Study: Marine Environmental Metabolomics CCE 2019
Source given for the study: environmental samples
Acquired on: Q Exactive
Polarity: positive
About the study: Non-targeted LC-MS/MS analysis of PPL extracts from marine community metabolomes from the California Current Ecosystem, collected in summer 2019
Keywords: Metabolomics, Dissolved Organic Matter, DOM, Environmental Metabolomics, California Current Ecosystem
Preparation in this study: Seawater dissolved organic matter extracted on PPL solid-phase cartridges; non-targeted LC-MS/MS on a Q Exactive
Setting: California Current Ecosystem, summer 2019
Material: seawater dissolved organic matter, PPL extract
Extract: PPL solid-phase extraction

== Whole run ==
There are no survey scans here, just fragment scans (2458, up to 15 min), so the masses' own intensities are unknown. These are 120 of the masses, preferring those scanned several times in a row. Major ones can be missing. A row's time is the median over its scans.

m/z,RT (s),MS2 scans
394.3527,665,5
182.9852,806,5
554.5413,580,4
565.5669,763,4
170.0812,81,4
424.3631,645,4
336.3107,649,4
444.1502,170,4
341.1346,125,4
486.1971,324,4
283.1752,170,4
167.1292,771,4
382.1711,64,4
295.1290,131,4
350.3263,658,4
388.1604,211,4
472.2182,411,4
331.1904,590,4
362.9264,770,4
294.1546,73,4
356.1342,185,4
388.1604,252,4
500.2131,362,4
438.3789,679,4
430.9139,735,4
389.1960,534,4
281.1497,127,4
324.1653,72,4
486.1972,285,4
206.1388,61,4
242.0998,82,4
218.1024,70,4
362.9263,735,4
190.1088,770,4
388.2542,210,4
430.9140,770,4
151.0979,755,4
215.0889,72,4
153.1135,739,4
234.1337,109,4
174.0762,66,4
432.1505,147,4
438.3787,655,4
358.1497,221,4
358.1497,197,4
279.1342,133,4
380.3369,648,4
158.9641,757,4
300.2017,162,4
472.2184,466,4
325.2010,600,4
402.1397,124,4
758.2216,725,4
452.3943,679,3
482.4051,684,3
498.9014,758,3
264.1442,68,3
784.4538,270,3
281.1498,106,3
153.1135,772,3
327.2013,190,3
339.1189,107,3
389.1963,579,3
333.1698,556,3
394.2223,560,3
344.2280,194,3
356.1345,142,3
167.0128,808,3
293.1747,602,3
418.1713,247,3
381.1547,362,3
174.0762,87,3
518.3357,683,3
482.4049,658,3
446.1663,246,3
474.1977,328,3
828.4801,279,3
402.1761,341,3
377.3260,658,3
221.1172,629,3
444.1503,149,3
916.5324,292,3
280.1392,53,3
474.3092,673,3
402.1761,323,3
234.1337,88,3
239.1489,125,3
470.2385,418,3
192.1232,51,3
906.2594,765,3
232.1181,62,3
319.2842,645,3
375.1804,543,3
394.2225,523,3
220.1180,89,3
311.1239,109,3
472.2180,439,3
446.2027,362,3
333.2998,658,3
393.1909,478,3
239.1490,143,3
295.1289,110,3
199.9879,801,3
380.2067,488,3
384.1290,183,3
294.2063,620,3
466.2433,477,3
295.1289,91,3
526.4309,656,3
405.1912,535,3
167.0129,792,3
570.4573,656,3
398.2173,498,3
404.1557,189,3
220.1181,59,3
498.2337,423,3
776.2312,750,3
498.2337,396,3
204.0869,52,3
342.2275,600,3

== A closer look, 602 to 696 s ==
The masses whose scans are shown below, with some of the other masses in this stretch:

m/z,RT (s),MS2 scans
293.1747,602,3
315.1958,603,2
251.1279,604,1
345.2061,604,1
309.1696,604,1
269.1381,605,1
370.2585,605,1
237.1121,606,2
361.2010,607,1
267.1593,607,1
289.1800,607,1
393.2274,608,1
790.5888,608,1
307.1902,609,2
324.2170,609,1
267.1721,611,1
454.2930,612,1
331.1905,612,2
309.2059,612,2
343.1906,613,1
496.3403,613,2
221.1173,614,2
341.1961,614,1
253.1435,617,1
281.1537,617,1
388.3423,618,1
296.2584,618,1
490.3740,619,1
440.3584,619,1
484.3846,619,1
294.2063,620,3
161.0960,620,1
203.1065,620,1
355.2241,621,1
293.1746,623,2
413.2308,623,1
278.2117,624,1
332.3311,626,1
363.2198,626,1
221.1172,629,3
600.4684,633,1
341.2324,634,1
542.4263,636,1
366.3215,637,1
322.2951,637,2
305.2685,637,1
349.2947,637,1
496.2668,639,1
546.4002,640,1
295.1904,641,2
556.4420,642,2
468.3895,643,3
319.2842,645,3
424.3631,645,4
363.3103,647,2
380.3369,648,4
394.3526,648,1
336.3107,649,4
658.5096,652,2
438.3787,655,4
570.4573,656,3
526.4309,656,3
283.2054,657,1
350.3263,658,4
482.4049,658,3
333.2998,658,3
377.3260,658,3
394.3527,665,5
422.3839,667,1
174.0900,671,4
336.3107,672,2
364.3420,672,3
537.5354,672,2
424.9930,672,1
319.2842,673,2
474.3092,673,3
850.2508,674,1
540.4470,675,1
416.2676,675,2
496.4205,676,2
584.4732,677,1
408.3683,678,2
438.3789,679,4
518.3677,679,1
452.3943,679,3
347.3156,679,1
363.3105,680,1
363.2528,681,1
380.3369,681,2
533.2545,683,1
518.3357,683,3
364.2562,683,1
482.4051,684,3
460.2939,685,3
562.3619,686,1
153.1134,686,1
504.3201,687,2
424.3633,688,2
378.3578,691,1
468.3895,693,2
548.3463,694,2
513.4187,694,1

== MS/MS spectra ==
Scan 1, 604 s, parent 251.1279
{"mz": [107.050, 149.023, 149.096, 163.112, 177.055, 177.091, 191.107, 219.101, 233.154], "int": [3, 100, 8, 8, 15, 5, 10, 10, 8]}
Likely formula C14H18O4 ([M+H]+, ion C14H19O4+). Confidence 0.93. Likely class: Benzene and substituted derivatives.
Peaks: m/z 149.023 C8H5O3+ loss of C6H14O; m/z 149.096 C10H13O+ loss of C4H6O3; m/z 163.112 C11H15O+ loss of C3H4O3; m/z 177.055 C10H9O3+ loss of C4H10O; m/z 177.091 C11H13O2+ loss of C3H6O2; m/z 191.107 C12H15O2+ loss of C2H4O2; m/z 219.101 C13H15O3+ loss of CH4O

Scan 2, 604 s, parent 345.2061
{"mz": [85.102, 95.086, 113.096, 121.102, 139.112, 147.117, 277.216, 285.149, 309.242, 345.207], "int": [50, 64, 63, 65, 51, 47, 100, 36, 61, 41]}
Composition C21H29O4+; not identified further. Confidence 1.00.
Peaks: m/z 85.102 C6H13+; m/z 95.086 C7H11+; m/z 113.096 C7H13O+; m/z 121.102 C9H13+; m/z 139.112 C9H15O+; m/z 147.117 C11H15+ loss of C10H14O4; m/z 285.149 C18H21O3+ loss of C3H8O; m/z 345.207 C21H29O4+ precursor

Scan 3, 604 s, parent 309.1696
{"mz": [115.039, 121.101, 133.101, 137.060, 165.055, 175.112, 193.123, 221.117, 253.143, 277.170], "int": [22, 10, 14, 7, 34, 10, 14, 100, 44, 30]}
Composition C17H25O5+; not identified further. Confidence 0.98.
Peaks: m/z 115.039 C5H7O3+ loss of C12H18O2; m/z 121.101 C9H13+ loss of C8H12O5; m/z 133.101 C10H13+ loss of C7H12O5; m/z 137.060 C8H9O2+ loss of C9H16O3; m/z 165.055 C9H9O3+ loss of C8H16O2; m/z 175.112 C12H15O+ loss of C5H10O4; m/z 193.123 C12H17O2+ loss of C5H8O3; m/z 221.117 C13H17O3+ loss of C4H8O2; m/z 253.143 C14H21O4+ loss of C3H4O

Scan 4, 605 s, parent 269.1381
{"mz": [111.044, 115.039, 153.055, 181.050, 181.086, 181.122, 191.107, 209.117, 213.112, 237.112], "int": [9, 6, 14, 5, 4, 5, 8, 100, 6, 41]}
Composition C14H21O5+; not identified further. Confidence 1.00.
Peaks: m/z 111.044 C6H7O2+ loss of C8H14O3; m/z 115.039 C5H7O3+ loss of C9H14O2; m/z 153.055 C8H9O3+ loss of C6H12O2; m/z 181.050 C9H9O4+ loss of C5H12O; m/z 181.086 C10H13O3+ loss of C4H8O2; m/z 181.122 C11H17O2+ loss of C3H4O3; m/z 191.107 C12H15O2+ loss of C2H6O3; m/z 209.117 C12H17O3+ loss of C2H4O2; m/z 213.112 C11H17O4+ loss of C3H4O; m/z 237.112 C13H17O4+ loss of CH4O

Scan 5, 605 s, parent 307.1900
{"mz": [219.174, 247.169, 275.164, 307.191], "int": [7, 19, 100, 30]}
Composition C18H27O4+; not identified further. Confidence 0.99.
Peaks: m/z 219.174 C15H23O+ loss of C3H4O3; m/z 247.169 C16H23O2+ loss of C2H4O2; m/z 275.164 C17H23O3+ loss of CH4O; m/z 307.191 C18H27O4+ precursor

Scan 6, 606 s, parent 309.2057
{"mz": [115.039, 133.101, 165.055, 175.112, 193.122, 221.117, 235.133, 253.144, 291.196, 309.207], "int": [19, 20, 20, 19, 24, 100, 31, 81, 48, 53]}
Composition C18H29O4+; not identified further. Confidence 0.98.
Peaks: m/z 115.039 C5H7O3+ loss of C13H22O; m/z 133.101 C10H13+ loss of C8H16O4; m/z 165.055 C9H9O3+ loss of C9H20O; m/z 175.112 C12H15O+ loss of C6H14O3; m/z 193.122 C12H17O2+ loss of C6H12O2; m/z 221.117 C13H17O3+ loss of C5H12O; m/z 235.133 C14H19O3+ loss of C4H10O; m/z 253.144 C14H21O4+ loss of C4H8; m/z 291.196 C18H27O3+ loss of H2O; m/z 309.207 C18H29O4+ precursor

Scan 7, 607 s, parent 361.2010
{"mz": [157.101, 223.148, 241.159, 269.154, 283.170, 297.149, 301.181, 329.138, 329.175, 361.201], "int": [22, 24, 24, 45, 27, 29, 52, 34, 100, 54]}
Composition C21H29O5+; not identified further. Confidence 1.00.
Peaks: m/z 157.101 C12H13+; m/z 223.148 C17H19+ loss of C4H10O5; m/z 241.159 C17H21O+ loss of C4H8O4; m/z 269.154 C18H21O2+ loss of C3H8O3; m/z 283.170 C19H23O2+ loss of C2H6O3; m/z 297.149 C19H21O3+; m/z 301.181 C19H25O3+ loss of C2H4O2; m/z 329.175 C20H25O4+ loss of CH4O; m/z 361.201 C21H29O5+ precursor

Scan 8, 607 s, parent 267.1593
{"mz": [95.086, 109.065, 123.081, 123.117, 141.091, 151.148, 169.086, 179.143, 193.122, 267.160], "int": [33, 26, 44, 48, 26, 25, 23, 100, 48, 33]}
Composition C15H23O4+; not identified further. Confidence 1.00.
Peaks: m/z 95.086 C7H11+ loss of C8H12O4; m/z 109.065 C7H9O+ loss of C8H14O3; m/z 123.081 C8H11O+ loss of C7H12O3; m/z 123.117 C9H15+ loss of C6H8O4; m/z 141.091 C8H13O2+ loss of C7H10O2; m/z 151.148 C11H19+ loss of C4H4O4; m/z 169.086 C9H13O3+ loss of C6H10O; m/z 179.143 C12H19O+ loss of C3H4O3; m/z 193.122 C12H17O2+ loss of C3H6O2; m/z 267.160 C15H23O4+ precursor

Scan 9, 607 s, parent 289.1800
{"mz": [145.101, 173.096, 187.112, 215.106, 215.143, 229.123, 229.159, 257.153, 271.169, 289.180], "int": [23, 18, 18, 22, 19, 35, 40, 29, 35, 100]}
Composition C18H25O3+; not identified further. Confidence 0.99.
Peaks: m/z 145.101 C11H13+ loss of C7H12O3; m/z 173.096 C12H13O+ loss of C6H12O2; m/z 187.112 C13H15O+ loss of C5H10O2; m/z 215.106 C14H15O2+ loss of C4H10O; m/z 215.143 C15H19O+ loss of C3H6O2; m/z 229.123 C15H17O2+ loss of C3H8O; m/z 229.159 C16H21O+ loss of C2H4O2; m/z 257.153 C17H21O2+ loss of CH4O; m/z 271.169 C18H23O2+ loss of H2O; m/z 289.180 C18H25O3+ precursor

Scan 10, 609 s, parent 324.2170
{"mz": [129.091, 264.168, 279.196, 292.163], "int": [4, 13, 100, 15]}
Composition C18H30NO4+; not identified further. Confidence 0.99.
Peaks: m/z 279.196 C17H27O3+ loss of CH3NO

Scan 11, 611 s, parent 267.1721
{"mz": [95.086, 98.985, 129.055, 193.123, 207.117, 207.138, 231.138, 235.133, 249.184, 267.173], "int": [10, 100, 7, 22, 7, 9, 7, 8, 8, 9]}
Likely formula C12H27O4P ([M+H]+, ion C12H28O4P+). Confidence 0.94. Likely class: Organic phosphoric acids and derivatives.
Peaks: m/z 95.086 C7H11+; m/z 98.985 H4O4P+ loss of C12H24; m/z 267.173 C12H28O4P+ precursor

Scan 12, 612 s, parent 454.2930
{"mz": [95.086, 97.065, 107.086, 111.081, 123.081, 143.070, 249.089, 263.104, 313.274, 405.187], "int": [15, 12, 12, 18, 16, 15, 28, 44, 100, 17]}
Level 3: LPE 16:0 | C21H44NO7P | [M+H]+.
Peaks: m/z 95.086 C7H11+; m/z 97.065 C6H9O+; m/z 107.086 C8H11+; m/z 111.081 C7H11O+; m/z 123.081 C8H11O+; m/z 143.070 C7H11O3+; m/z 249.089 C10H18O5P+; m/z 313.274 C19H37O3+ loss of C2H8NO4P

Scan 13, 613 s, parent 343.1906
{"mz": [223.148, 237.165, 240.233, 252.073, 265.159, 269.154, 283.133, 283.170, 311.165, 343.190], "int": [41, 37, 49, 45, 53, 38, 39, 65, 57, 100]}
Composition C21H27O4+; not identified further. Confidence 0.99.
Peaks: m/z 237.165 C18H21+ loss of C3H6O4; m/z 265.159 C19H21O+ loss of C2H6O3; m/z 269.154 C18H21O2+ loss of C3H6O2; m/z 283.133 C18H19O3+ loss of C3H8O; m/z 283.170 C19H23O2+ loss of C2H4O2; m/z 311.165 C20H23O3+ loss of CH4O; m/z 343.190 C21H27O4+ precursor

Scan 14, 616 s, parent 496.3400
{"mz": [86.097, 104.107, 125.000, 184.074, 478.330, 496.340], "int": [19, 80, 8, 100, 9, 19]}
lysophosphatidylcholine; LPC 16:0; C24H50NO7P; [M+H]+.
Peaks: m/z 86.097 C5H12N+; m/z 104.107 C5H14NO+; m/z 125.000 C2H6O4P+; m/z 184.074 C5H15NO4P+; m/z 478.330 C24H49NO6P+ loss of H2O; m/z 496.340 C24H51NO7P+ precursor

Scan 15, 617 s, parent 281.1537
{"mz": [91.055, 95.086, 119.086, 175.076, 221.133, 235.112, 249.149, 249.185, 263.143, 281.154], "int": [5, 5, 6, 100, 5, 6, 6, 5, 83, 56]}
Composition C19H21O2+; not identified further. Confidence 0.99.
Peaks: m/z 91.055 C7H7+ loss of C12H14O2; m/z 95.086 C7H11+ loss of C12H10O2; m/z 119.086 C9H11+ loss of C10H10O2; m/z 175.076 C11H11O2+ loss of C8H10; m/z 221.133 C17H17+ loss of C2H4O2; m/z 235.112 C17H15O+ loss of C2H6O; m/z 263.143 C19H19O+ loss of H2O; m/z 281.154 C19H21O2+ precursor

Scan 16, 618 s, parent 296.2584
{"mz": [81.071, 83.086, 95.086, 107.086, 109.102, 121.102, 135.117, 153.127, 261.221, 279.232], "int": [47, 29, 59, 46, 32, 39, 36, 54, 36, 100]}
Composition C18H34NO2+; not identified further. Confidence 1.00.
Peaks: m/z 81.071 C6H9+; m/z 83.086 C6H11+; m/z 95.086 C7H11+; m/z 107.086 C8H11+ loss of C10H23NO2; m/z 109.102 C8H13+ loss of C10H21NO2; m/z 121.102 C9H13+ loss of C9H21NO2; m/z 135.117 C10H15+ loss of C8H19NO2; m/z 153.127 C10H17O+ loss of C8H17NO; m/z 279.232 C18H31O2+ loss of NH3

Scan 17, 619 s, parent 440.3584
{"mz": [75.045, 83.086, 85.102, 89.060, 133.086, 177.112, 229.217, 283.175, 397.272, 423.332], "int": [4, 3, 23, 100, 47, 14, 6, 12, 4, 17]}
Likely formula C22H46O7 ([M+NH4]+, ion C22H50NO7+). Confidence 0.98. Likely class: Organooxygen compounds.
Peaks: m/z 75.045 C3H7O2+; m/z 85.102 C6H13+; m/z 89.060 C4H9O2+; m/z 133.086 C6H13O3+; m/z 177.112 C8H17O4+; m/z 229.217 C14H29O2+; m/z 423.332 C22H47O7+ loss of NH3
Structure candidates for C22H46O7 [M+NH4]+, most likely first: CCCCCCCCCCOCCOCCOCCOCCOCCOCCO: 0.44; CC(C)CCCCCCCOCCOCCOCCOCCOCCOCCO: 0.05; other: 0.51

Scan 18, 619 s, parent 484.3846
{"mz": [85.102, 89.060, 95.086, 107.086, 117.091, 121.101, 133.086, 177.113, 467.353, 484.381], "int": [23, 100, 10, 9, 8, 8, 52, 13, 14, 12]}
Likely formula C24H50O8 ([M+NH4]+, ion C24H54NO8+). Confidence 0.95. Likely class: Organooxygen compounds.
Peaks: m/z 85.102 C6H13+; m/z 89.060 C4H9O2+; m/z 95.086 C7H11+; m/z 107.086 C8H11+; m/z 117.091 C6H13O2+; m/z 121.101 C9H13+; m/z 133.086 C6H13O3+; m/z 177.113 C8H17O4+; m/z 484.381 C24H54NO8+ precursor
Structure candidates for C24H50O8 [M+NH4]+, most likely first: CCCCCCCCCCOCCOCCOCCOCCOCCOCCOCCO: 0.50; other: 0.50

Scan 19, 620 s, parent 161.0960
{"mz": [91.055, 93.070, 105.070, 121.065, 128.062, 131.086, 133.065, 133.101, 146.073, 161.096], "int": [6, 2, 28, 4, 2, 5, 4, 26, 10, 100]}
Level 3: related to the [M+H]+ ion of 4-Phenyl-3-buten-2-one, CC(=O)C=Cc1ccccc1, with +CH2 (+14.0157 Da). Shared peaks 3, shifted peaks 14. So [M+H]+ of C11H12O. Likely change: one more CH2 (methylated form or homolog). Treat the relationship as a lead only.
Peaks: m/z 91.055 C7H7+ loss of C4H6O; m/z 93.070 C7H9+ loss of C4H4O; m/z 105.070 C8H9+ loss of C3H4O; m/z 121.065 C8H9O+ loss of C3H4; m/z 131.086 C10H11+ loss of CH2O; m/z 133.101 C10H13+ loss of CO; m/z 146.073 C10H10O+•; m/z 161.096 C11H13O+ precursor

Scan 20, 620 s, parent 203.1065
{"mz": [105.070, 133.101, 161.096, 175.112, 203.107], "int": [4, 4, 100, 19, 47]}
Composition C13H15O2+; not identified further. Confidence 1.00.
Peaks: m/z 105.070 C8H9+ loss of C5H6O2; m/z 133.101 C10H13+ loss of C3H2O2; m/z 161.096 C11H13O+ loss of C2H2O; m/z 175.112 C12H15O+ loss of CO; m/z 203.107 C13H15O2+ precursor

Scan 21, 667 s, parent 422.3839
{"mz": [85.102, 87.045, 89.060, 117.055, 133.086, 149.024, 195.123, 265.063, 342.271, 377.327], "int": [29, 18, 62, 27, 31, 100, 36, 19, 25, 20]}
Best ion formula, uncertain: C23H52NO5+. Confidence 0.59.
Peaks: m/z 85.102 C6H13+; m/z 87.045 C4H7O2+; m/z 117.055 C5H9O3+; m/z 195.123 C8H19O5+; m/z 377.327 C21H45O5+ loss of C2H7N
Structure candidates for C23H48O5 [M+NH4]+, most likely first: 2-[2-[2-(2-pentadecoxyethoxy)ethoxy]ethoxy]ethanol, CCCCCCCCCCCCCCCOCCOCCOCCOCCO: 0.34; other: 0.66

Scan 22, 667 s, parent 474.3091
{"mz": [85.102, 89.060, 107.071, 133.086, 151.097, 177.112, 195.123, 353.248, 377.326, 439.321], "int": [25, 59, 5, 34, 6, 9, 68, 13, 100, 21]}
[M+NH4]+ of C21H44O8S; a weak lead is CCCCCCCCCCCCCOCCOCCOCCOCCOS(=O)(=O)O or something close to it. Confidence 0.62.
Peaks: m/z 85.102 C6H13+; m/z 89.060 C4H9O2+; m/z 107.071 C4H11O3+; m/z 133.086 C6H13O3+; m/z 151.097 C6H15O4+; m/z 177.112 C8H17O4+; m/z 195.123 C8H19O5+; m/z 377.326 C21H45O5+ loss of H3NO3S

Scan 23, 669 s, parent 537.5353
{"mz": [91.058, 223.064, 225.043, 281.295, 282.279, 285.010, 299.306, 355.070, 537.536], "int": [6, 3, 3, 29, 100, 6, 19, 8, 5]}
[M+H]+ of C34H68N2O2; a weak lead is N-[2-(hexadecanoylamino)ethyl]hexadecanamide, CCCCCCCCCCCCCCCC(=O)NCCNC(=O)CCCCCCCCCCCCCCC or something close to it. Confidence 0.57. Likely class: Fatty Acyls.
Peaks: m/z 281.295 C18H37N2+; m/z 282.279 C18H36NO+; m/z 299.306 C18H39N2O+; m/z 537.536 C34H69N2O2+ precursor

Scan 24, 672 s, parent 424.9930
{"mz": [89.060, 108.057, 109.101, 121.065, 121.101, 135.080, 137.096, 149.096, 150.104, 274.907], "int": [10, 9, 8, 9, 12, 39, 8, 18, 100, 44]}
Small ions: 149.096 C10H13O+, 121.101 C9H13+, 121.065 C8H9O+, 109.101 C8H13+, 89.060 C4H9O2+. Formula: undetermined. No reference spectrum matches.

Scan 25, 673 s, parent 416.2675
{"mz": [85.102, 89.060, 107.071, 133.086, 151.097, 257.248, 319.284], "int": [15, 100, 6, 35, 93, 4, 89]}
[M+NH4]+ of C18H38O7S; probably 2-[2-(2-dodecoxyethoxy)ethoxy]ethyl hydrogen sulfate, CCCCCCCCCCCCOCCOCCOCCOS(=O)(=O)O or a near isomer. Confidence 0.70.
Peaks: m/z 85.102 C6H13+; m/z 89.060 C4H9O2+; m/z 107.071 C4H11O3+; m/z 133.086 C6H13O3+; m/z 151.097 C6H15O4+; m/z 257.248 C16H33O2+; m/z 319.284 C18H39O4+ loss of H3NO3S

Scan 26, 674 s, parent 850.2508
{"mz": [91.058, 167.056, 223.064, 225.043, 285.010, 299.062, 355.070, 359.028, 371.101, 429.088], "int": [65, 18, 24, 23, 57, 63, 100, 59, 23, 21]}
Likely siloxane background ion. Confidence 0.95.

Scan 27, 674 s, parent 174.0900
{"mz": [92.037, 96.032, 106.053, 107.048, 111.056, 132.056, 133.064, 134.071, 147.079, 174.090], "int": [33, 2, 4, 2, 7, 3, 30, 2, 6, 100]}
Neutral losses: HCN to 147.079. Small ions: 134.071 C7H8N3+, 132.056 C7H6N3+. Formula: undetermined. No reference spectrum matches.

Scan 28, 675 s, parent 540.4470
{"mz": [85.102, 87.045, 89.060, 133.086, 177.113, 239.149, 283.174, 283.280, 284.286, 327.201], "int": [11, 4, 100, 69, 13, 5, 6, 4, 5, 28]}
[M+NH4]+ of C28H58O8; a weak lead is CCCCCCCCCCCCCCOCCOCCOCCOCCOCCOCCOCCO or something close to it. Confidence 0.59. Likely class: Organooxygen compounds.
Peaks: m/z 85.102 C6H13+; m/z 239.149 C10H23O6+

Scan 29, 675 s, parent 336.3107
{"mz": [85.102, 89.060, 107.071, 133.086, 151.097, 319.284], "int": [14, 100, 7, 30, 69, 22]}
[M+NH4]+ of C18H38O4; probably Triethylene Glycol Monododecyl Ether, CCCCCCCCCCCCOCCOCCOCCO or a near isomer. Confidence 0.72.
Peaks: m/z 85.102 C6H13+; m/z 107.071 C4H11O3+; m/z 151.097 C6H15O4+ loss of C12H27N; m/z 319.284 C18H39O4+ loss of NH3

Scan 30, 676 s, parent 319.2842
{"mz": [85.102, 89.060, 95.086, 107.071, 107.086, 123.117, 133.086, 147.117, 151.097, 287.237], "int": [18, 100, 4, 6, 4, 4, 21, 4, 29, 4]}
Comes out with scan 29, and the two masses fit one molecule, C18H38O4, as [M+NH4]+ there and [M+H]+ here. [M+H]+ of C18H38O4; probably Triethylene Glycol Monododecyl Ether, CCCCCCCCCCCCOCCOCCOCCO or a near isomer. Confidence 0.79. Likely class: Organooxygen compounds.
Peaks: m/z 85.102 C6H13+; m/z 107.071 C4H11O3+; m/z 151.097 C6H15O4+ loss of C12H24

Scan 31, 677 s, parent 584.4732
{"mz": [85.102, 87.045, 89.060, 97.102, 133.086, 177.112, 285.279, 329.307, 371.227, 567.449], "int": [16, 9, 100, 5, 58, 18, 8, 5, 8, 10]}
[M+NH4]+ of C30H62O9; a weak lead is CCCCCCCCCCCCCCOCCOCCOCCOCCOCCOCCOCCOCCO or something close to it. Confidence 0.65. Likely class: Organooxygen compounds.
Peaks: m/z 85.102 C6H13+; m/z 87.045 C4H7O2+; m/z 89.060 C4H9O2+; m/z 97.102 C7H13+; m/z 133.086 C6H13O3+; m/z 177.112 C8H17O4+; m/z 285.279 C18H37O2+; m/z 567.449 C30H63O9+ loss of NH3

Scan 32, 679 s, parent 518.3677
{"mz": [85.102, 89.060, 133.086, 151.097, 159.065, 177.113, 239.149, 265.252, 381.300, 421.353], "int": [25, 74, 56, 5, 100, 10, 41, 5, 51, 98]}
[M+NH4]+ of C27H48O8; a weak lead is 2,3-diacetyloxypropyl 9-acetyloxyoctadecanoate, CCCCCCCCCC(CCCCCCCC(=O)OCC(COC(C)=O)OC(C)=O)OC(C)=O or something close to it. Confidence 0.51.
Peaks: m/z 85.102 C6H13+; m/z 151.097 C6H15O4+; m/z 159.065 C7H11O4+; m/z 239.149 C10H23O6+; m/z 381.300 C23H41O4+ loss of C4H11NO4; m/z 421.353 C23H49O6+ loss of C4H3NO2

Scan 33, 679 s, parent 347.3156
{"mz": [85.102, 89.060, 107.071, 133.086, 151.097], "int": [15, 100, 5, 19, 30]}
[M+H]+ of C20H42O4; probably 2-[2-(2-tetradecoxyethoxy)ethoxy]ethanol, CCCCCCCCCCCCCCOCCOCCOCCO or a near isomer. Confidence 0.72. Likely class: Organooxygen compounds.
Peaks: m/z 85.102 C6H13+; m/z 107.071 C4H11O3+; m/z 151.097 C6H15O4+ loss of C14H28

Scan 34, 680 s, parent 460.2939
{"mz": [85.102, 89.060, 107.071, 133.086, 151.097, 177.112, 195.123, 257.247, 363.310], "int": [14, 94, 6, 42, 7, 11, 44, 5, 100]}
[M+NH4]+ of C20H42O8S; probably CCCCCCCCCCCCOCCOCCOCCOCCOS(=O)(=O)O or a near isomer. Confidence 0.75. Likely class: Organic sulfuric acids and derivatives.
Peaks: m/z 85.102 C6H13+; m/z 89.060 C4H9O2+; m/z 107.071 C4H11O3+; m/z 133.086 C6H13O3+; m/z 151.097 C6H15O4+; m/z 177.112 C8H17O4+; m/z 195.123 C8H19O5+; m/z 257.247 C16H33O2+; m/z 363.310 C20H43O5+ loss of H3NO3S

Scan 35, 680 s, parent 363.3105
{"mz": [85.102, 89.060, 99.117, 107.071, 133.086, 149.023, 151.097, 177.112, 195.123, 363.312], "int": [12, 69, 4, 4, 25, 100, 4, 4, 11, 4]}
Likely formula C20H42O5 ([M+H]+, ion C20H43O5+). Confidence 0.98. Likely class: Organooxygen compounds.
Peaks: m/z 85.102 C6H13+; m/z 195.123 C8H19O5+ loss of C12H24; m/z 363.312 C20H43O5+ precursor
Structure candidates for C20H42O5 [M+H]+, most likely first: 3,6,9,12-Tetraoxatetracosan-1-ol, CCCCCCCCCCCCOCCOCCOCCOCCO: 0.22; 2-[2-[2-[2-(3-methylundecoxy)ethoxy]ethoxy]ethoxy]ethanol, CCCCCCCCC(C)CCOCCOCCOCCOCCO: 0.05; other: 0.73

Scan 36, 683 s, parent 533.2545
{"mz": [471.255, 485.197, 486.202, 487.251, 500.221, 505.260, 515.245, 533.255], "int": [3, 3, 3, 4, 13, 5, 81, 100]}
Likely formula C33H32N4O3 ([M+H]+, ion C33H33N4O3+). Confidence 0.81. Likely class: Tetrapyrroles and derivatives.
Peaks: m/z 471.255 C32H31N4+ loss of CH2O3; m/z 487.251 C32H31N4O+ loss of CH2O2; m/z 500.221 C32H28N4O2+•; m/z 505.260 C32H33N4O2+ loss of CO; m/z 515.245 C33H31N4O2+ loss of H2O; m/z 533.255 C33H33N4O3+ precursor

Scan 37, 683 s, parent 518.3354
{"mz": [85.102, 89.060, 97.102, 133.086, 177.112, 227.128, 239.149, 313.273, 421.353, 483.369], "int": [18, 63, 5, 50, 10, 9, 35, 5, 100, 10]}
[M+NH4]+ of C23H48O9S; a weak lead is CCCCCCCCCCCCCOCCOCCOCCOCCOCCOS(=O)(=O)O or something close to it. Confidence 0.70. Likely class: Organic sulfuric acids and derivatives.
Peaks: m/z 85.102 C6H13+; m/z 89.060 C4H9O2+; m/z 97.102 C7H13+; m/z 133.086 C6H13O3+; m/z 177.112 C8H17O4+; m/z 227.128 C12H19O4+; m/z 239.149 C10H23O6+; m/z 421.353 C23H49O6+ loss of H3NO3S

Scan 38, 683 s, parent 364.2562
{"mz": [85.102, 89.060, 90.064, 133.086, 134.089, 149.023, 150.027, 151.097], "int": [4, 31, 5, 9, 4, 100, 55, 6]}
[M+H]+ of C22H34O4; a weak lead is Diheptyl phthalate, CCCCCCCOC(=O)c1ccccc1C(=O)OCCCCCCC or something close to it. The selected precursor is its M+1 isotope peak. Confidence 0.54.

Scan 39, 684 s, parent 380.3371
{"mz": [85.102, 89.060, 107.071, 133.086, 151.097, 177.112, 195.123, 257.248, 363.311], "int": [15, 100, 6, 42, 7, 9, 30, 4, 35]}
Comes out with scan 35, and together they fit one molecule, C20H42O5, as [M+H]+ there and [M+NH4]+ here. [M+NH4]+ of C20H42O5; probably 3,6,9,12-Tetraoxatetracosan-1-ol, CCCCCCCCCCCCOCCOCCOCCOCCO or a near isomer. Confidence 0.83. Likely class: Organooxygen compounds.
Peaks: m/z 85.102 C6H13+; m/z 107.071 C4H11O3+; m/z 151.097 C6H15O4+; m/z 195.123 C8H19O5+ loss of C12H27N; m/z 363.311 C20H43O5+ loss of NH3

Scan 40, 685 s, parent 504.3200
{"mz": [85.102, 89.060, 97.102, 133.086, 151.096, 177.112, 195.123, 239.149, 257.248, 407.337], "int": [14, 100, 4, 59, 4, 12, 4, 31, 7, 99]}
[M+NH4]+ of C22H46O9S; probably C12-alkyl-5-ethoxy-sulfate, CCCCCCCCCCCCOCCOCCOCCOCCOCCOS(=O)(=O)O or a near isomer. Confidence 0.74. Likely class: Organic sulfuric acids and derivatives.
Peaks: m/z 85.102 C6H13+; m/z 89.060 C4H9O2+; m/z 97.102 C7H13+; m/z 133.086 C6H13O3+; m/z 151.096 C6H15O4+; m/z 177.112 C8H17O4+; m/z 195.123 C8H19O5+; m/z 239.149 C10H23O6+; m/z 257.248 C16H33O2+; m/z 407.337 C22H47O6+ loss of H3NO3S

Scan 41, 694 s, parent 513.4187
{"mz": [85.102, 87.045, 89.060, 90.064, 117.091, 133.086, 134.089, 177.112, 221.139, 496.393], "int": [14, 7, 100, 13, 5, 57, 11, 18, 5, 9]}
Best ion formula, uncertain: C26H58NO8+. The selected precursor is its M+1 isotope peak. Confidence 0.66.

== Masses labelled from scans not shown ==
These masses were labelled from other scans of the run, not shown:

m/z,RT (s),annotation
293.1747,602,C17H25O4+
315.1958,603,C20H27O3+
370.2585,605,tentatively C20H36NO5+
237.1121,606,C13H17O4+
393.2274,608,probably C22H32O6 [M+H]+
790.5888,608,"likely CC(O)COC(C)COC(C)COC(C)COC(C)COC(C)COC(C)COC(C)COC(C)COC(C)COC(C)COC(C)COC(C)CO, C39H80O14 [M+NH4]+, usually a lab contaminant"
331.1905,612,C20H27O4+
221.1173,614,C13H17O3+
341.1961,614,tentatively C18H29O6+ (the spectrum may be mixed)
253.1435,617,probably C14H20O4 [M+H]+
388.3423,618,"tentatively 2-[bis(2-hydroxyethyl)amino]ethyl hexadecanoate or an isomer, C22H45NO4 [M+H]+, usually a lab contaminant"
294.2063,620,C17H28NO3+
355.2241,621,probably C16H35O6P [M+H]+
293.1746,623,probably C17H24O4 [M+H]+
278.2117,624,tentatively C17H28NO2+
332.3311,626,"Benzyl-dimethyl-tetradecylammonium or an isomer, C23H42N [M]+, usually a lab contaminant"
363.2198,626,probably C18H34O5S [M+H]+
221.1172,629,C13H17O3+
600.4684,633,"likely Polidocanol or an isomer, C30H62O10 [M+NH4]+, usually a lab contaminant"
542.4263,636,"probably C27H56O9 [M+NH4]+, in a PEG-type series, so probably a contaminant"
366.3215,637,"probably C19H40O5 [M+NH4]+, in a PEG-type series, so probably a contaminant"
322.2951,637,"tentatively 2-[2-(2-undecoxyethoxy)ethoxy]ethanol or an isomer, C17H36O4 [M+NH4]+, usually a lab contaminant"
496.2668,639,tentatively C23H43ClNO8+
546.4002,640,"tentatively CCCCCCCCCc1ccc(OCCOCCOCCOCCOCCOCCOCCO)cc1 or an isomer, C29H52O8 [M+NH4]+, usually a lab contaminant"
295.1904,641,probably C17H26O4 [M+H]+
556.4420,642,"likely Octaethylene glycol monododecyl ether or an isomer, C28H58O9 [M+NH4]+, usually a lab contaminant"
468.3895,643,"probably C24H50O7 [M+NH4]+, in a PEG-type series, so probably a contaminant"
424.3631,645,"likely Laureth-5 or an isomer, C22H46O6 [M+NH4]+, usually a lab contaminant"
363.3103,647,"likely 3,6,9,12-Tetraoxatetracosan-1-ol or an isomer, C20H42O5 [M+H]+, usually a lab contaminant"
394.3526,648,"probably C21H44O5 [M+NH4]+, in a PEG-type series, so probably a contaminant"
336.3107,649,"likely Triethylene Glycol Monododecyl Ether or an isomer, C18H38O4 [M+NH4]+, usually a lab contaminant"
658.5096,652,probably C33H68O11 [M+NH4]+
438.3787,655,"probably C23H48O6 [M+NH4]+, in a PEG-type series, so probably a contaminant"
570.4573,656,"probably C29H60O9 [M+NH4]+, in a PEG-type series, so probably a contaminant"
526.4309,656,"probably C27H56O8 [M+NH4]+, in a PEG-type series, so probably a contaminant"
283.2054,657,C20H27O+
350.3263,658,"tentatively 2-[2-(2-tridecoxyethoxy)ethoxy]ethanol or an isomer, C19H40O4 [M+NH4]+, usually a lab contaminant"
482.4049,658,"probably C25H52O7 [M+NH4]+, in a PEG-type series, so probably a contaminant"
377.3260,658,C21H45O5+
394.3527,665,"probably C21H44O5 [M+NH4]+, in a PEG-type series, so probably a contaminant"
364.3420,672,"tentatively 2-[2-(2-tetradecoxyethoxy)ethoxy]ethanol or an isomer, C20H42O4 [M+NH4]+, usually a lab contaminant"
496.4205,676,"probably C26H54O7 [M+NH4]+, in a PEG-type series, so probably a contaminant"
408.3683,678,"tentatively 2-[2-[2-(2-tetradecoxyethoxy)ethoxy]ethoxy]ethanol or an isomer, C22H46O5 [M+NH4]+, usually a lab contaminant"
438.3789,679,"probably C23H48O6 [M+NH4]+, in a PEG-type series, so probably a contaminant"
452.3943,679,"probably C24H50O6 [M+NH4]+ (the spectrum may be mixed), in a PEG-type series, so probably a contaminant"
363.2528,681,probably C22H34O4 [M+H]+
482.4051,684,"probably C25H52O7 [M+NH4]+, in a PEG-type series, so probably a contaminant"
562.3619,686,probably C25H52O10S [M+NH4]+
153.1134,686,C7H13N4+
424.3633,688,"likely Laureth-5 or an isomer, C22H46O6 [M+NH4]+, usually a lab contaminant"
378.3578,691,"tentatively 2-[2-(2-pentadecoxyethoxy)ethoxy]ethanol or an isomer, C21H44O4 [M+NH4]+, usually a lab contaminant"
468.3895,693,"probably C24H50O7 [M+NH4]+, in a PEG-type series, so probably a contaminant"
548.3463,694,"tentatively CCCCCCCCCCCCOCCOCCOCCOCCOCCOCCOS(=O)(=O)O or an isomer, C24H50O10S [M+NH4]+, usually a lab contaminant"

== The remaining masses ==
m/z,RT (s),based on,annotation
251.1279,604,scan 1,probably C14H18O4 [M+H]+
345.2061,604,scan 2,C21H29O4+
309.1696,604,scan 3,C17H25O5+
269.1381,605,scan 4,C14H21O5+
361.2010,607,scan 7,C21H29O5+
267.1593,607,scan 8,C15H23O4+
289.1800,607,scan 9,C18H25O3+
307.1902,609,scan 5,C18H27O4+
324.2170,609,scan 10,C18H30NO4+
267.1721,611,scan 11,probably C12H27O4P [M+H]+
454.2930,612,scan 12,"LPE 16:0, C21H44NO7P [M+H]+"
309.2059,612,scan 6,C18H29O4+
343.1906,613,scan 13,C21H27O4+
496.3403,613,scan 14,"LPC 16:0, C24H50NO7P [M+H]+"
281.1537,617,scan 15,C19H21O2+
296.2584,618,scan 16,C18H34NO2+
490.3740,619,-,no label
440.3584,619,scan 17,probably C22H46O7 [M+NH4]+
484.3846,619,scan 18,probably C24H50O8 [M+NH4]+
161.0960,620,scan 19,probably C11H12O [M+H]+
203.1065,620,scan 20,C13H15O2+
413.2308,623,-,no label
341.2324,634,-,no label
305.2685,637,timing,"probably [M+H]+ of the molecule that gives 322.2951 (tentatively 2-[2-(2-undecoxyethoxy)ethoxy]ethanol or an isomer), usually a lab contaminant"
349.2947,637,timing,"probably [M+H]+ of the molecule that gives 366.3215 (C19H40O5), in a PEG-type series, so probably a contaminant"
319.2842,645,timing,"probably [M+H]+ of the molecule that gives 336.3107 (likely Triethylene Glycol Monododecyl Ether or an isomer), usually a lab contaminant"
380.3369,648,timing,"probably [M+NH4]+ of the molecule that gives 363.3103 (likely 3,6,9,12-Tetraoxatetracosan-1-ol or an isomer), usually a lab contaminant"
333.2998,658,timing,"probably [M+H]+ of the molecule that gives 350.3263 (tentatively 2-[2-(2-tridecoxyethoxy)ethoxy]ethanol or an isomer), usually a lab contaminant"
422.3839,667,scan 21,"tentatively C23H52NO5+, in a PEG-type series, so probably a contaminant"
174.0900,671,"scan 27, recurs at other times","no label (perhaps background, or a peak's tail)"
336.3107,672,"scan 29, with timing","probably [M+NH4]+ of the molecule that gives 319.2842 (likely Triethylene Glycol Monododecyl Ether or an isomer), usually a lab contaminant"
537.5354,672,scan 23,"tentatively N-[2-(hexadecanoylamino)ethyl]hexadecanamide or an isomer, C34H68N2O2 [M+H]+, usually a lab contaminant"
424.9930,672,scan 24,no label
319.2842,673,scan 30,"likely Triethylene Glycol Monododecyl Ether or an isomer, C18H38O4 [M+H]+, usually a lab contaminant"
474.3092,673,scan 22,"tentatively CCCCCCCCCCCCCOCCOCCOCCOCCOS(=O)(=O)O or an isomer, C21H44O8S [M+NH4]+, usually a lab contaminant"
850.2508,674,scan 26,probably a siloxane background ion
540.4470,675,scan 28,"tentatively CCCCCCCCCCCCCCOCCOCCOCCOCCOCCOCCOCCO or an isomer, C28H58O8 [M+NH4]+, usually a lab contaminant"
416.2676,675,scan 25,"likely 2-[2-(2-dodecoxyethoxy)ethoxy]ethyl hydrogen sulfate or an isomer, C18H38O7S [M+NH4]+, usually a lab contaminant"
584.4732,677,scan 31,"tentatively CCCCCCCCCCCCCCOCCOCCOCCOCCOCCOCCOCCOCCO or an isomer, C30H62O9 [M+NH4]+, usually a lab contaminant"
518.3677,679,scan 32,"tentatively 2,3-diacetyloxypropyl 9-acetyloxyoctadecanoate or an isomer, C27H48O8 [M+NH4]+"
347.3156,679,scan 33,"likely 2-[2-(2-tetradecoxyethoxy)ethoxy]ethanol or an isomer, C20H42O4 [M+H]+, usually a lab contaminant"
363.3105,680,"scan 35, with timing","probably [M+H]+ of the molecule that gives 380.3369 (likely 3,6,9,12-Tetraoxatetracosan-1-ol or an isomer), usually a lab contaminant"
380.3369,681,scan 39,"likely 3,6,9,12-Tetraoxatetracosan-1-ol or an isomer, C20H42O5 [M+NH4]+, usually a lab contaminant"
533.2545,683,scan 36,probably C33H32N4O3 [M+H]+
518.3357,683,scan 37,"tentatively CCCCCCCCCCCCCOCCOCCOCCOCCOCCOS(=O)(=O)O or an isomer, C23H48O9S [M+NH4]+, usually a lab contaminant"
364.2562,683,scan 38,perhaps an isotope peak of C22H35O4+
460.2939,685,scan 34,"likely CCCCCCCCCCCCOCCOCCOCCOCCOS(=O)(=O)O or an isomer, C20H42O8S [M+NH4]+, usually a lab contaminant"
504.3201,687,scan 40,"likely C12-alkyl-5-ethoxy-sulfate or an isomer, C22H46O9S [M+NH4]+, usually a lab contaminant"
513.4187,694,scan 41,perhaps an isotope peak of C26H58NO8+

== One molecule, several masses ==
- At 637 s, 2 masses probably come from one molecule, C19H40O5, in a PEG-type series, so probably a contaminant: 366.3215 [M+NH4]+ and 349.2947 [M+H]+.
- At 637 s, 2 masses probably come from one molecule, tentatively 2-[2-(2-undecoxyethoxy)ethoxy]ethanol or an isomer (C17H36O4), usually a lab contaminant: 322.2951 [M+NH4]+ and 305.2685 [M+H]+.
- At 647 s, 2 masses probably come from one molecule, likely 3,6,9,12-Tetraoxatetracosan-1-ol or an isomer (C20H42O5), usually a lab contaminant: 363.3103 [M+H]+ and 380.3369 [M+NH4]+.
- At 649 s, 2 masses probably come from one molecule, likely Triethylene Glycol Monododecyl Ether or an isomer (C18H38O4), usually a lab contaminant: 336.3107 [M+NH4]+ and 319.2842 [M+H]+.
- At 658 s, 2 masses probably come from one molecule, tentatively 2-[2-(2-tridecoxyethoxy)ethoxy]ethanol or an isomer (C19H40O4), usually a lab contaminant: 350.3263 [M+NH4]+ and 333.2998 [M+H]+.
- At 673 s, 2 masses probably come from one molecule, likely Triethylene Glycol Monododecyl Ether or an isomer (C18H38O4), usually a lab contaminant: 319.2842 [M+H]+ and 336.3107 [M+NH4]+.
- At 681 s, 2 masses probably come from one molecule, likely 3,6,9,12-Tetraoxatetracosan-1-ol or an isomer (C20H42O5), usually a lab contaminant: 380.3369 [M+NH4]+ and 363.3105 [M+H]+.